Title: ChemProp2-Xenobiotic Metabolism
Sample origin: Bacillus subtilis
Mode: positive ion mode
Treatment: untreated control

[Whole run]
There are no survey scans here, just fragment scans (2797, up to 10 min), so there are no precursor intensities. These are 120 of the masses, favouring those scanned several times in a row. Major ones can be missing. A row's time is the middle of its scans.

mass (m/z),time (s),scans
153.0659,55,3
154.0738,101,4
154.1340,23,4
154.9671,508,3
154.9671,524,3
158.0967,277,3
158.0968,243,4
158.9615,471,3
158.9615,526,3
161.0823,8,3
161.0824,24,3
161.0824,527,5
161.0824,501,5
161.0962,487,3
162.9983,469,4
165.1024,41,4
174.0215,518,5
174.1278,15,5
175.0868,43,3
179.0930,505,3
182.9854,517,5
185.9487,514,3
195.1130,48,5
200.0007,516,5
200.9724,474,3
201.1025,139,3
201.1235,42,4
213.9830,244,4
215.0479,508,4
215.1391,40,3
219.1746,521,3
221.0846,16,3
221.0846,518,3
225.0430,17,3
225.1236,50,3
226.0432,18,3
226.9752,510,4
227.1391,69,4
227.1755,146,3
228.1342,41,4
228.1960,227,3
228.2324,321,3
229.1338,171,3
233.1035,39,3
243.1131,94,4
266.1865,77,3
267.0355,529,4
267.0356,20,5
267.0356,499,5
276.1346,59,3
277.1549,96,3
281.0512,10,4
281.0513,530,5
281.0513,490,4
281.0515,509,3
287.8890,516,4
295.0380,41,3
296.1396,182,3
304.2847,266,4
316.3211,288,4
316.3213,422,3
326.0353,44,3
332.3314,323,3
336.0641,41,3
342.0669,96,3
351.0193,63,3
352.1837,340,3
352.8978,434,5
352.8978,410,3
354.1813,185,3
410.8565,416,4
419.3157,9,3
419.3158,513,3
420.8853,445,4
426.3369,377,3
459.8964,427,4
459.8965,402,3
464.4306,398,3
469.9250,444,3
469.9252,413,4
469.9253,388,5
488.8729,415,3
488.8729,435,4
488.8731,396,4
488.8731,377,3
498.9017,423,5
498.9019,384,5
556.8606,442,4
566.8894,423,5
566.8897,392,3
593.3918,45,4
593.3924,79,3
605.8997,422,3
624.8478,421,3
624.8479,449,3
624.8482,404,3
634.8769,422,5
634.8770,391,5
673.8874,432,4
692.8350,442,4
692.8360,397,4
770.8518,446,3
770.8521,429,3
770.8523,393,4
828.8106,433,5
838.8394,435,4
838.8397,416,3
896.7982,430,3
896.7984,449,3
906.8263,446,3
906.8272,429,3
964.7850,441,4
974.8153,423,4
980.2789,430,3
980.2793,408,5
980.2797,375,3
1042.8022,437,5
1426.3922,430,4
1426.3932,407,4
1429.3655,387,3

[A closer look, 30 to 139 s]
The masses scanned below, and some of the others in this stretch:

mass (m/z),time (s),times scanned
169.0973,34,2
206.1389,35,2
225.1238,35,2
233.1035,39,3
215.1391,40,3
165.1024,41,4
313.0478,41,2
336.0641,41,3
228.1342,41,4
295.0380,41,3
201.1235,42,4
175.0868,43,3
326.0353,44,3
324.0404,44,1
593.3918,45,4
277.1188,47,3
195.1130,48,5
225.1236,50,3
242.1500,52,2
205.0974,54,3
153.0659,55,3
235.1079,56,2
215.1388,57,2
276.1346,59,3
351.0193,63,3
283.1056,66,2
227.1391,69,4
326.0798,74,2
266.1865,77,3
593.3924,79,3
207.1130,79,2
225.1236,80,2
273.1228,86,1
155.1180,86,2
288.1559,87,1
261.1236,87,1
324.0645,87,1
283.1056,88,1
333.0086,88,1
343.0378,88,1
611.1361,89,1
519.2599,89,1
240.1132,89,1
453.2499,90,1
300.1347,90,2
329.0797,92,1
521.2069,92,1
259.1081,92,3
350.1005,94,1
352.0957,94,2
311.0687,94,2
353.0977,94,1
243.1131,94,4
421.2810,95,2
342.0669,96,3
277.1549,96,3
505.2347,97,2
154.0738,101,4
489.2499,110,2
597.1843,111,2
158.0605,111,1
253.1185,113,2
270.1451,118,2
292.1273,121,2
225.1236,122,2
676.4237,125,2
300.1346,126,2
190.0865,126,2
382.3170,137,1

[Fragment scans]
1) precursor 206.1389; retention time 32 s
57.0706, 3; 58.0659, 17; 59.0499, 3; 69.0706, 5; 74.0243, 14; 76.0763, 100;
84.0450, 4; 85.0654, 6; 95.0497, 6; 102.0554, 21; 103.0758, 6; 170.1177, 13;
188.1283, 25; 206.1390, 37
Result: Level 2: Dexpanthenol | C9H19NO4 | [M+H]+ | CC(C)(CO)C(O)C(=O)NCCCO. Class: Lipids and lipid-like molecules > Fatty Acyls.
Peak assignments: 57.0706 C4H9+ | 58.0659 C3H8N+ | 59.0499 C3H7O+ | 69.0706 C5H9+ | 74.0243 C2H4NO2+ | 76.0763 C3H10NO+ | 84.0450 C4H6NO+ | 85.0654 C5H9O+ | 95.0497 C6H7O+ | 102.0554 C4H8NO2+ from *C(=O)NCCCO | 103.0758 C5H11O2+ from *C(O)C(C)(C)CO | 170.1177 C9H16NO2+ (loss of 2 H2O) | 188.1283 C9H18NO3+ (loss of H2O) | 206.1390 C9H20NO4+ precursor

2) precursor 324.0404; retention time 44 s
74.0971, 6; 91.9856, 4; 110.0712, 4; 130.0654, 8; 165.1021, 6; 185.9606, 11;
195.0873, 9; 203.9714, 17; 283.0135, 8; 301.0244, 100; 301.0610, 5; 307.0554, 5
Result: Small ions: 130.0654 C9H8N+. Formula: undetermined. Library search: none.

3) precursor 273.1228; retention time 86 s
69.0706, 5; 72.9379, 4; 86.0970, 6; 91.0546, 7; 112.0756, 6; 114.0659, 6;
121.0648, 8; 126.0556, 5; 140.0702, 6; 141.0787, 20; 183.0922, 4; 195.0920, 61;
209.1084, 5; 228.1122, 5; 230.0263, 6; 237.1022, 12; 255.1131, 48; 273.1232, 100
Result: Best ion formula, uncertain: C15H17N2O3+. (p = 0.61).
Chance of each structure for C15H16N2O3 [M+H]+: 4-(9H-Pyrido[3,4-b]indol-1-yl)-1,2,4-butanetriol, OCC(O)CC(O)c1nccc2c1[nH]c1ccccc12: 41% | not listed: 59%
Peak assignments: 69.0706 C5H9+ | 86.0970 C5H12N+ | 91.0546 C7H7+ | 112.0756 C6H10NO+ | 121.0648 C8H9O+ | 126.0556 C6H8NO2+ | 140.0702 C7H10NO2+ | 183.0922 C12H11N2+ (loss of C3H6O3) | 195.0920 C13H11N2+ (loss of C2H6O3) | 209.1084 C14H13N2+ (loss of CH2O2 + H2O) | 237.1022 C15H13N2O+ (loss of 2 H2O) | 255.1131 C15H15N2O2+ (loss of H2O) | 273.1232 C15H17N2O3+ precursor

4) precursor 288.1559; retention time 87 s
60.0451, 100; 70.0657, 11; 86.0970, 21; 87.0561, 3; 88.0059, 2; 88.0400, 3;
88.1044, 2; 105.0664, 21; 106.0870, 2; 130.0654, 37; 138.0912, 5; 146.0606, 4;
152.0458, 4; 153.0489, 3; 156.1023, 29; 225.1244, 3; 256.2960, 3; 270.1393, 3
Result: Best ion formula, uncertain: C12H22N3O5+. This ion alone may not settle the call. (p = 0.83).
Peak assignments: 60.0451 C2H6NO+ | 70.0657 C4H8N+ | 86.0970 C5H12N+ | 105.0664 C3H9N2O2+ | 130.0654 C9H8N+ | 138.0912 C8H12NO+ | 152.0458 C6H6N3O2+ | 156.1023 C8H14NO2+

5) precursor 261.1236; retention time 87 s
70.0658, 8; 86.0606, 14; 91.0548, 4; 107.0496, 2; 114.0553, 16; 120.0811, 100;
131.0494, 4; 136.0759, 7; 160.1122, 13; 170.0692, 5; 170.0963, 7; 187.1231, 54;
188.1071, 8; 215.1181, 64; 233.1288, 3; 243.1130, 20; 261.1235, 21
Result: Likely cyclo(-L-Phe-D-6-Hyp), O=C1C(Cc2ccccc2)N=C(O)C2(O)CCCN12 or a close isomer (C14H16N2O3, [M+H]+). (p = 0.73). Class: Carboxylic acids and derivatives.
Peak assignments: 70.0658 C4H8N+ | 86.0606 C4H8NO+ | 91.0548 C7H7+ | 114.0553 C5H8NO2+ | 120.0811 C8H10N+ | 136.0759 C8H10NO+ | 160.1122 C11H14N+ | 170.0963 C12H12N+ (loss of C2H5NO3) | 187.1231 C12H15N2+ (loss of C2H2O3) | 188.1071 C12H14NO+ (loss of C2H3NO2) | 215.1181 C13H15N2O+ (loss of CH2O2) | 243.1130 C14H15N2O2+ (loss of H2O) | 261.1235 C14H17N2O3+ precursor

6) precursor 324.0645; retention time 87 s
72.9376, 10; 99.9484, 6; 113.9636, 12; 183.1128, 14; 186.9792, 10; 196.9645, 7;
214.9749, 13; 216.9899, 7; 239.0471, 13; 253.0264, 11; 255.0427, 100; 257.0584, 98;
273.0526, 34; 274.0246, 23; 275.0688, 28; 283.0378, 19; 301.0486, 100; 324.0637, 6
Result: Reads as iron adduct ion (FeC12H18N3O4+). (p = 0.79)

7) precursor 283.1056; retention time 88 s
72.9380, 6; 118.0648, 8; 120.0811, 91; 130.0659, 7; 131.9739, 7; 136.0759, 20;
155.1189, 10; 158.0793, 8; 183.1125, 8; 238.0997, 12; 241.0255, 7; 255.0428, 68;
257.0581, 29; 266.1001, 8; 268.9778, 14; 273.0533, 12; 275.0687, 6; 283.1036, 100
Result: Small ions: 136.0759 C8H10NO+, 120.0811 C8H10N+. Commonly read as 136.0759 (tyrosine immonium), 120.0811 (phenylalanine immonium), though other structures fit. Formula: undetermined. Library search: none.

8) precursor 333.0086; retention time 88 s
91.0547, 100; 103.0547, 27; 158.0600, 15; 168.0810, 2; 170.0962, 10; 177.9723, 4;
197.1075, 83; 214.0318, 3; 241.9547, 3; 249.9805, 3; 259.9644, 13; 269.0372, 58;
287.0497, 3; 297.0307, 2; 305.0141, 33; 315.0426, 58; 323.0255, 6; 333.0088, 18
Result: Mass differences fit CO to 305.0141. Small ions: 103.0547 C8H7+, 91.0547 C7H7+. Commonly read as 91.0547 (benzyl or tropylium), though other structures fit. Formula: undetermined. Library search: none.

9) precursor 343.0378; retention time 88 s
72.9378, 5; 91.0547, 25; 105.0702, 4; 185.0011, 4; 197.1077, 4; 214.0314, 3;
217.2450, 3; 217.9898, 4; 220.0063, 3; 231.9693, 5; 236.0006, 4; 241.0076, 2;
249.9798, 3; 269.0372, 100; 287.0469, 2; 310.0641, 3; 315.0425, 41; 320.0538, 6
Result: Mass differences fit CO to 315.0425, C2H2O3 to 269.0372. Small ions: 91.0547 C7H7+. Commonly read as 91.0547 (benzyl or tropylium), though other structures fit. Formula: undetermined. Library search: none.

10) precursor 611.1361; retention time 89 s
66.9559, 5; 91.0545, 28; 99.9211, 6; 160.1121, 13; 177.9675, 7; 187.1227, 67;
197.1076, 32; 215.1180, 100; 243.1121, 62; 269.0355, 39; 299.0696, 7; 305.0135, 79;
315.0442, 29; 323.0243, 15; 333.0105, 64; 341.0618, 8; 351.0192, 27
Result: Small ions: 160.1121 C11H14N+, 91.0545 C7H7+. Commonly read as 91.0545 (benzyl or tropylium), though other structures fit. Formula: undetermined. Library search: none.

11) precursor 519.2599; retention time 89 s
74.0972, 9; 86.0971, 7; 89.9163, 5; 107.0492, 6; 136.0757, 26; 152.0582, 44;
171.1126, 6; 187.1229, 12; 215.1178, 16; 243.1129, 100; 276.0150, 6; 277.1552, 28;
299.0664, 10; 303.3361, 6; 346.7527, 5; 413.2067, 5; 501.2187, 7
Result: Best ion formula, uncertain: C29H35N4O5+. (p = 0.51).
Peak assignments: 74.0972 C4H12N+ | 86.0971 C5H12N+ | 107.0492 C7H7O+ | 136.0757 C8H10NO+ | 152.0582 C7H8N2O2+• | 171.1126 C8H15N2O2+ | 187.1229 C12H15N2+ | 215.1178 C13H15N2O+ | 243.1129 C14H15N2O2+ | 277.1552 C15H21N2O3+ | 299.0664 C15H11N2O5+

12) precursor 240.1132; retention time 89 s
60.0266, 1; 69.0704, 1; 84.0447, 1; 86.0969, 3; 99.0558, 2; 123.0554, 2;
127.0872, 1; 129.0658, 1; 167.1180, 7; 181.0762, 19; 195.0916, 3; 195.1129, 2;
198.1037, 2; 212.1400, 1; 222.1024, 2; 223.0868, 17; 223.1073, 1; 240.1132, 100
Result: Ion C14H14N3O+, likely [M+H]+ of C14H13N3O; structure open. (p = 0.84).
Peak assignments: 69.0704 C5H9+ | 84.0447 C4H6NO+ | 99.0558 C4H7N2O+ | 123.0554 C6H7N2O+ | 181.0762 C12H9N2+ (loss of C2H5NO) | 195.0916 C13H11N2+ (loss of CH3NO) | 198.1037 C12H12N3+ (loss of C2H2O) | 222.1024 C14H12N3+ (loss of H2O) | 223.0868 C14H11N2O+ (loss of NH3) | 240.1132 C14H14N3O+ precursor

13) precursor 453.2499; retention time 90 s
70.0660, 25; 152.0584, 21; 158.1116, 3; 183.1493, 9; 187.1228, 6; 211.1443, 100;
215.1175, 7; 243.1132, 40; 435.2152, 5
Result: Best ion formula, uncertain: C25H33N4O4+. (p = 0.77).
Peak assignments: 70.0660 C4H8N+ | 152.0584 C7H8N2O2+• | 183.1493 C10H19N2O+ | 187.1228 C12H15N2+ | 211.1443 C11H19N2O2+ | 215.1175 C13H15N2O+ | 243.1132 C14H15N2O2+

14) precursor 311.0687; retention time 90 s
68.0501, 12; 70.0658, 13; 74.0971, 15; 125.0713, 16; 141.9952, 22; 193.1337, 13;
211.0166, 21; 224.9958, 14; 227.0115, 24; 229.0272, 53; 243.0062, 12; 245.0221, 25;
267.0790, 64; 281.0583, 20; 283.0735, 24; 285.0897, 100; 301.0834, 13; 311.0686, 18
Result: Reads as iron adduct ion (FeC12H19N2O4+). (p = 0.78)

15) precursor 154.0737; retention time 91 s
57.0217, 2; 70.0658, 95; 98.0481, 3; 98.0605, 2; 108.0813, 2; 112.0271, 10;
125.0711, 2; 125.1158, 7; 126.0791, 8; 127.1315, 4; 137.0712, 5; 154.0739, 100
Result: Mass differences fit C3H6 to 112.0271. Small ions: 137.0712 C7H9N2O+. Formula: undetermined. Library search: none.

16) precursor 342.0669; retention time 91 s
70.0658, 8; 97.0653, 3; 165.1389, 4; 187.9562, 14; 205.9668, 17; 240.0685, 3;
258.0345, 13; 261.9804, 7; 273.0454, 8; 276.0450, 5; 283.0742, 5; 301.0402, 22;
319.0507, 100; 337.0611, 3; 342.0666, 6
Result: Reads as metal adduct ion. (p = 0.69)

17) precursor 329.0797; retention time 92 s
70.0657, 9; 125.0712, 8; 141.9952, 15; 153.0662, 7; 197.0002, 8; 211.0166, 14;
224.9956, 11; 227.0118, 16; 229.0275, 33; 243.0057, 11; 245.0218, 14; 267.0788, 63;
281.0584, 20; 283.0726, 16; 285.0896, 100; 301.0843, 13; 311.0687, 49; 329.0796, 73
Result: Mass differences fit H2O to 311.0687, CO to 301.0843, CO2 to 285.0896. Small ions: 153.0662 C7H9N2O2+, 125.0712 C6H9N2O+, 70.0657 C4H8N+. Formula: undetermined. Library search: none.

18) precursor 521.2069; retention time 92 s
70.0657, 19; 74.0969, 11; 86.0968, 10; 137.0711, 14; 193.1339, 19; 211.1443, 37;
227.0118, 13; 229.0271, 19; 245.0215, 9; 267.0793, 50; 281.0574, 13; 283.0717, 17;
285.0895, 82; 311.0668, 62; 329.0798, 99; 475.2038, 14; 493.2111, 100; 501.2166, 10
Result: Small ions: 137.0711 C7H9N2O+, 86.0968 C5H12N+, 74.0969 C4H12N+, 70.0657 C4H8N+. Commonly read as 70.0657 (proline immonium), though other structures fit. Formula: undetermined. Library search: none.

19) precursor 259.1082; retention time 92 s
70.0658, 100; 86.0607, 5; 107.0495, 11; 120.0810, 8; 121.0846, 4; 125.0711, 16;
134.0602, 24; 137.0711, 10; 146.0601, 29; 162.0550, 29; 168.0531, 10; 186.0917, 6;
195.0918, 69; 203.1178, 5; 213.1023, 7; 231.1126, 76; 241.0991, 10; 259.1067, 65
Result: Mass differences fit H2O to 241.0991, CO to 231.1126, CH2O2 + H2O to 195.0918. Small ions: 146.0601 C9H8NO+, 137.0711 C7H9N2O+, 125.0711 C6H9N2O+, 120.0810 C8H10N+, 107.0495 C7H7O+, 86.0607 C4H8NO+. Formula: undetermined. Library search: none.

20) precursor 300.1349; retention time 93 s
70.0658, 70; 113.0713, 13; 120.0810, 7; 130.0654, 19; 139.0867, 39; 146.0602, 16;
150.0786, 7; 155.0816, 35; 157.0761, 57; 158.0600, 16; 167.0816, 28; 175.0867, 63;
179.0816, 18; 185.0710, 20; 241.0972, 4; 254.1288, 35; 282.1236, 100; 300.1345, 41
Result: [M+H]+ of C16H17N3O3; a weak lead is O=C1C2CC3(O)c4ccccc4NC3N2C(=O)C2CCCN12 or something close to it. (p = 0.53). Class: Indoles and derivatives.
Peak assignments: 70.0658 C4H8N+ | 113.0713 C5H9N2O+ | 120.0810 C8H10N+ | 130.0654 C9H8N+ | 139.0867 C7H11N2O+ | 146.0602 C9H8NO+ | 155.0816 C7H11N2O2+ | 157.0761 C10H9N2+ | 158.0600 C10H8NO+ | 167.0816 C8H11N2O2+ | 175.0867 C10H11N2O+ | 179.0816 C9H11N2O2+ | 185.0710 C11H9N2O+ | 254.1288 C15H16N3O+ (loss of CH2O2) | 282.1236 C16H16N3O2+ (loss of H2O) | 300.1345 C16H18N3O3+ precursor

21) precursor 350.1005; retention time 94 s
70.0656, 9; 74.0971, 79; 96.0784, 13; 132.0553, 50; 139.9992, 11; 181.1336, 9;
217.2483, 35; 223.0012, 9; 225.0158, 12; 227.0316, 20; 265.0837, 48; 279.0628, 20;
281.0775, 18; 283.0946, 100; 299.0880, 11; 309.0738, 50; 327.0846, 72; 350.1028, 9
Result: Best ion formula, uncertain: C18H17NNaO5+. This ion alone may not settle the call. (p = 0.60).
Peak assignments: 70.0656 C4H8N+ | 225.0158 C11H6NaO4+ | 227.0316 C11H8NaO4+ | 265.0837 C15H14NaO3+ (loss of C3H3NO2) | 279.0628 C15H12NaO4+ (loss of C3H5NO) | 283.0946 C15H16NaO4+ (loss of C3HNO) | 309.0738 C16H14NaO5+ (loss of C2H3N) | 350.1028 C18H17NNaO5+ precursor

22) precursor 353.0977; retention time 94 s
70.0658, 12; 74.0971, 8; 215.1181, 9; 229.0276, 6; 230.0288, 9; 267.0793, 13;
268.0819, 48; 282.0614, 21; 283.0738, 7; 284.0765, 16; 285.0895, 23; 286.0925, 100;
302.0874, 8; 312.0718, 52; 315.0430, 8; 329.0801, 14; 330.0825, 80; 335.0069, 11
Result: Reads as iron adduct ion (FeC15H25N2O2S+). (p = 0.64)

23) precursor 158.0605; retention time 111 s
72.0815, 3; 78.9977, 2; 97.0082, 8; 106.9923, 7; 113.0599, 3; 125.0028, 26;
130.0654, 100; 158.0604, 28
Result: Composition C10H8NO+; not identified further. (p = 0.99). Class: Indoles and derivatives. Possibly formed in the source.
Peak assignments: 130.0654 C9H8N+ (loss of CO) | 158.0604 C10H8NO+ precursor

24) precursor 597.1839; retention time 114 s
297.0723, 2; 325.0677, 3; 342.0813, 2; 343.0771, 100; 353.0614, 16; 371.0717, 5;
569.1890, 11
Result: Level 4: C23H31F3N4O9S | [M+H]+.
Peak assignments: 569.1890 C22H32F3N4O8S+ (loss of CO)

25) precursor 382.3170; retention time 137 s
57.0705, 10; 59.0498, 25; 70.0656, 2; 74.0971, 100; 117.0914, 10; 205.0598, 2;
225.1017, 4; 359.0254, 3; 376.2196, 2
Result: Small ions: 117.0914 C6H13O2+, 74.0971 C4H12N+. Formula: undetermined. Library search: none.

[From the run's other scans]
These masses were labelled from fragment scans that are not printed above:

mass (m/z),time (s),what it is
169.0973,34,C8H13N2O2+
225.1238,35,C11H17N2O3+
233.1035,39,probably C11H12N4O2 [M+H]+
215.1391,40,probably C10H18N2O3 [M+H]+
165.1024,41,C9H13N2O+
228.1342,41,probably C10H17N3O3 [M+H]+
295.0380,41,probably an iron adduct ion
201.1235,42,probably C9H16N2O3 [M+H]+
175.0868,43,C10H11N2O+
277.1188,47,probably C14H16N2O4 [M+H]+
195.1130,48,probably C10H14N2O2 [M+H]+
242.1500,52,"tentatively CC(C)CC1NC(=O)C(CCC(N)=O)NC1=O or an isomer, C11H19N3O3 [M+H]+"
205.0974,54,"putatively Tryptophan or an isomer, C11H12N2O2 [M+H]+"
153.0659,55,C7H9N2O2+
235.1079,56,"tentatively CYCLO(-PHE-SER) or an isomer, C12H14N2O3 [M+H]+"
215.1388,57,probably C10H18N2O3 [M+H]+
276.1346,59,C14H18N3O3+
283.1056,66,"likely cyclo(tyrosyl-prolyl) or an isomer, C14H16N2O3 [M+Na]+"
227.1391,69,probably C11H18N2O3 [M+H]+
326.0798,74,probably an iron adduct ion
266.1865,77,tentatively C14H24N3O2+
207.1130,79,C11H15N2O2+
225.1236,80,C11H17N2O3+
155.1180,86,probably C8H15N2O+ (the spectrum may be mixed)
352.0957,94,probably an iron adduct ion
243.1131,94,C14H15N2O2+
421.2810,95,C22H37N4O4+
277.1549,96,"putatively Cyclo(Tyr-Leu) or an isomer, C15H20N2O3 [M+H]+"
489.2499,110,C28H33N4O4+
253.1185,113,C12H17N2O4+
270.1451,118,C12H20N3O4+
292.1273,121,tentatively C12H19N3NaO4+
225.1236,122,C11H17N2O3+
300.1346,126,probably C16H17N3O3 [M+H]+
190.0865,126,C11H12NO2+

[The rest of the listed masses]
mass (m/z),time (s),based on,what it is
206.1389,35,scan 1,"putatively Dexpanthenol, C9H19NO4 [M+H]+"
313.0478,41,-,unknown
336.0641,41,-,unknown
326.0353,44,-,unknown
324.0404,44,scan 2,unknown
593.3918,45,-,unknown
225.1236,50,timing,probably [M+H-NH3]+ of the molecule that gives 242.1500 (tentatively CC(C)CC1NC(=O)C(CCC(N)=O)NC1=O or an isomer)
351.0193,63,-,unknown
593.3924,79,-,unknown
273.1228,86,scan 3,tentatively C15H17N2O3+
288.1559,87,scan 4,tentatively C12H22N3O5+
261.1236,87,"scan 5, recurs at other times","likely cyclo(-L-Phe-D-6-Hyp) or an isomer, C14H16N2O3 [M+H]+ (perhaps background, or a peak's tail)"
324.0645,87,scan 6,probably an iron adduct ion
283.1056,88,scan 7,unknown
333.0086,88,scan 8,unknown
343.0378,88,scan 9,unknown
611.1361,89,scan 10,unknown
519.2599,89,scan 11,tentatively C29H35N4O5+
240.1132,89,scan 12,probably C14H13N3O [M+H]+
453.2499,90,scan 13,tentatively C25H33N4O4+
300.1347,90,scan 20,"tentatively O=C1C2CC3(O)c4ccccc4NC3N2C(=O)C2CCCN12 or an isomer, C16H17N3O3 [M+H]+"
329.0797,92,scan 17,unknown
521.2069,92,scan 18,unknown
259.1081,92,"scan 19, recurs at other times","unknown (perhaps background, or a peak's tail)"
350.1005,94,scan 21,tentatively C18H17NNaO5+
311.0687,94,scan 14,probably an iron adduct ion
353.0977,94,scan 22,probably an iron adduct ion
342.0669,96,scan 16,probably a metal adduct ion
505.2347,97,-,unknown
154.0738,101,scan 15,unknown
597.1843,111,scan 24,probably C23H31F3N4O9S [M+H]+
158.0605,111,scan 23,C10H8NO+
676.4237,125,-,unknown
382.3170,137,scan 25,unknown

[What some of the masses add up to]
- At 52 s, 2 masses probably come from one molecule, tentatively CC(C)CC1NC(=O)C(CCC(N)=O)NC1=O or an isomer (C11H19N3O3): 242.1500 [M+H]+ and 225.1236 [M+H-NH3]+.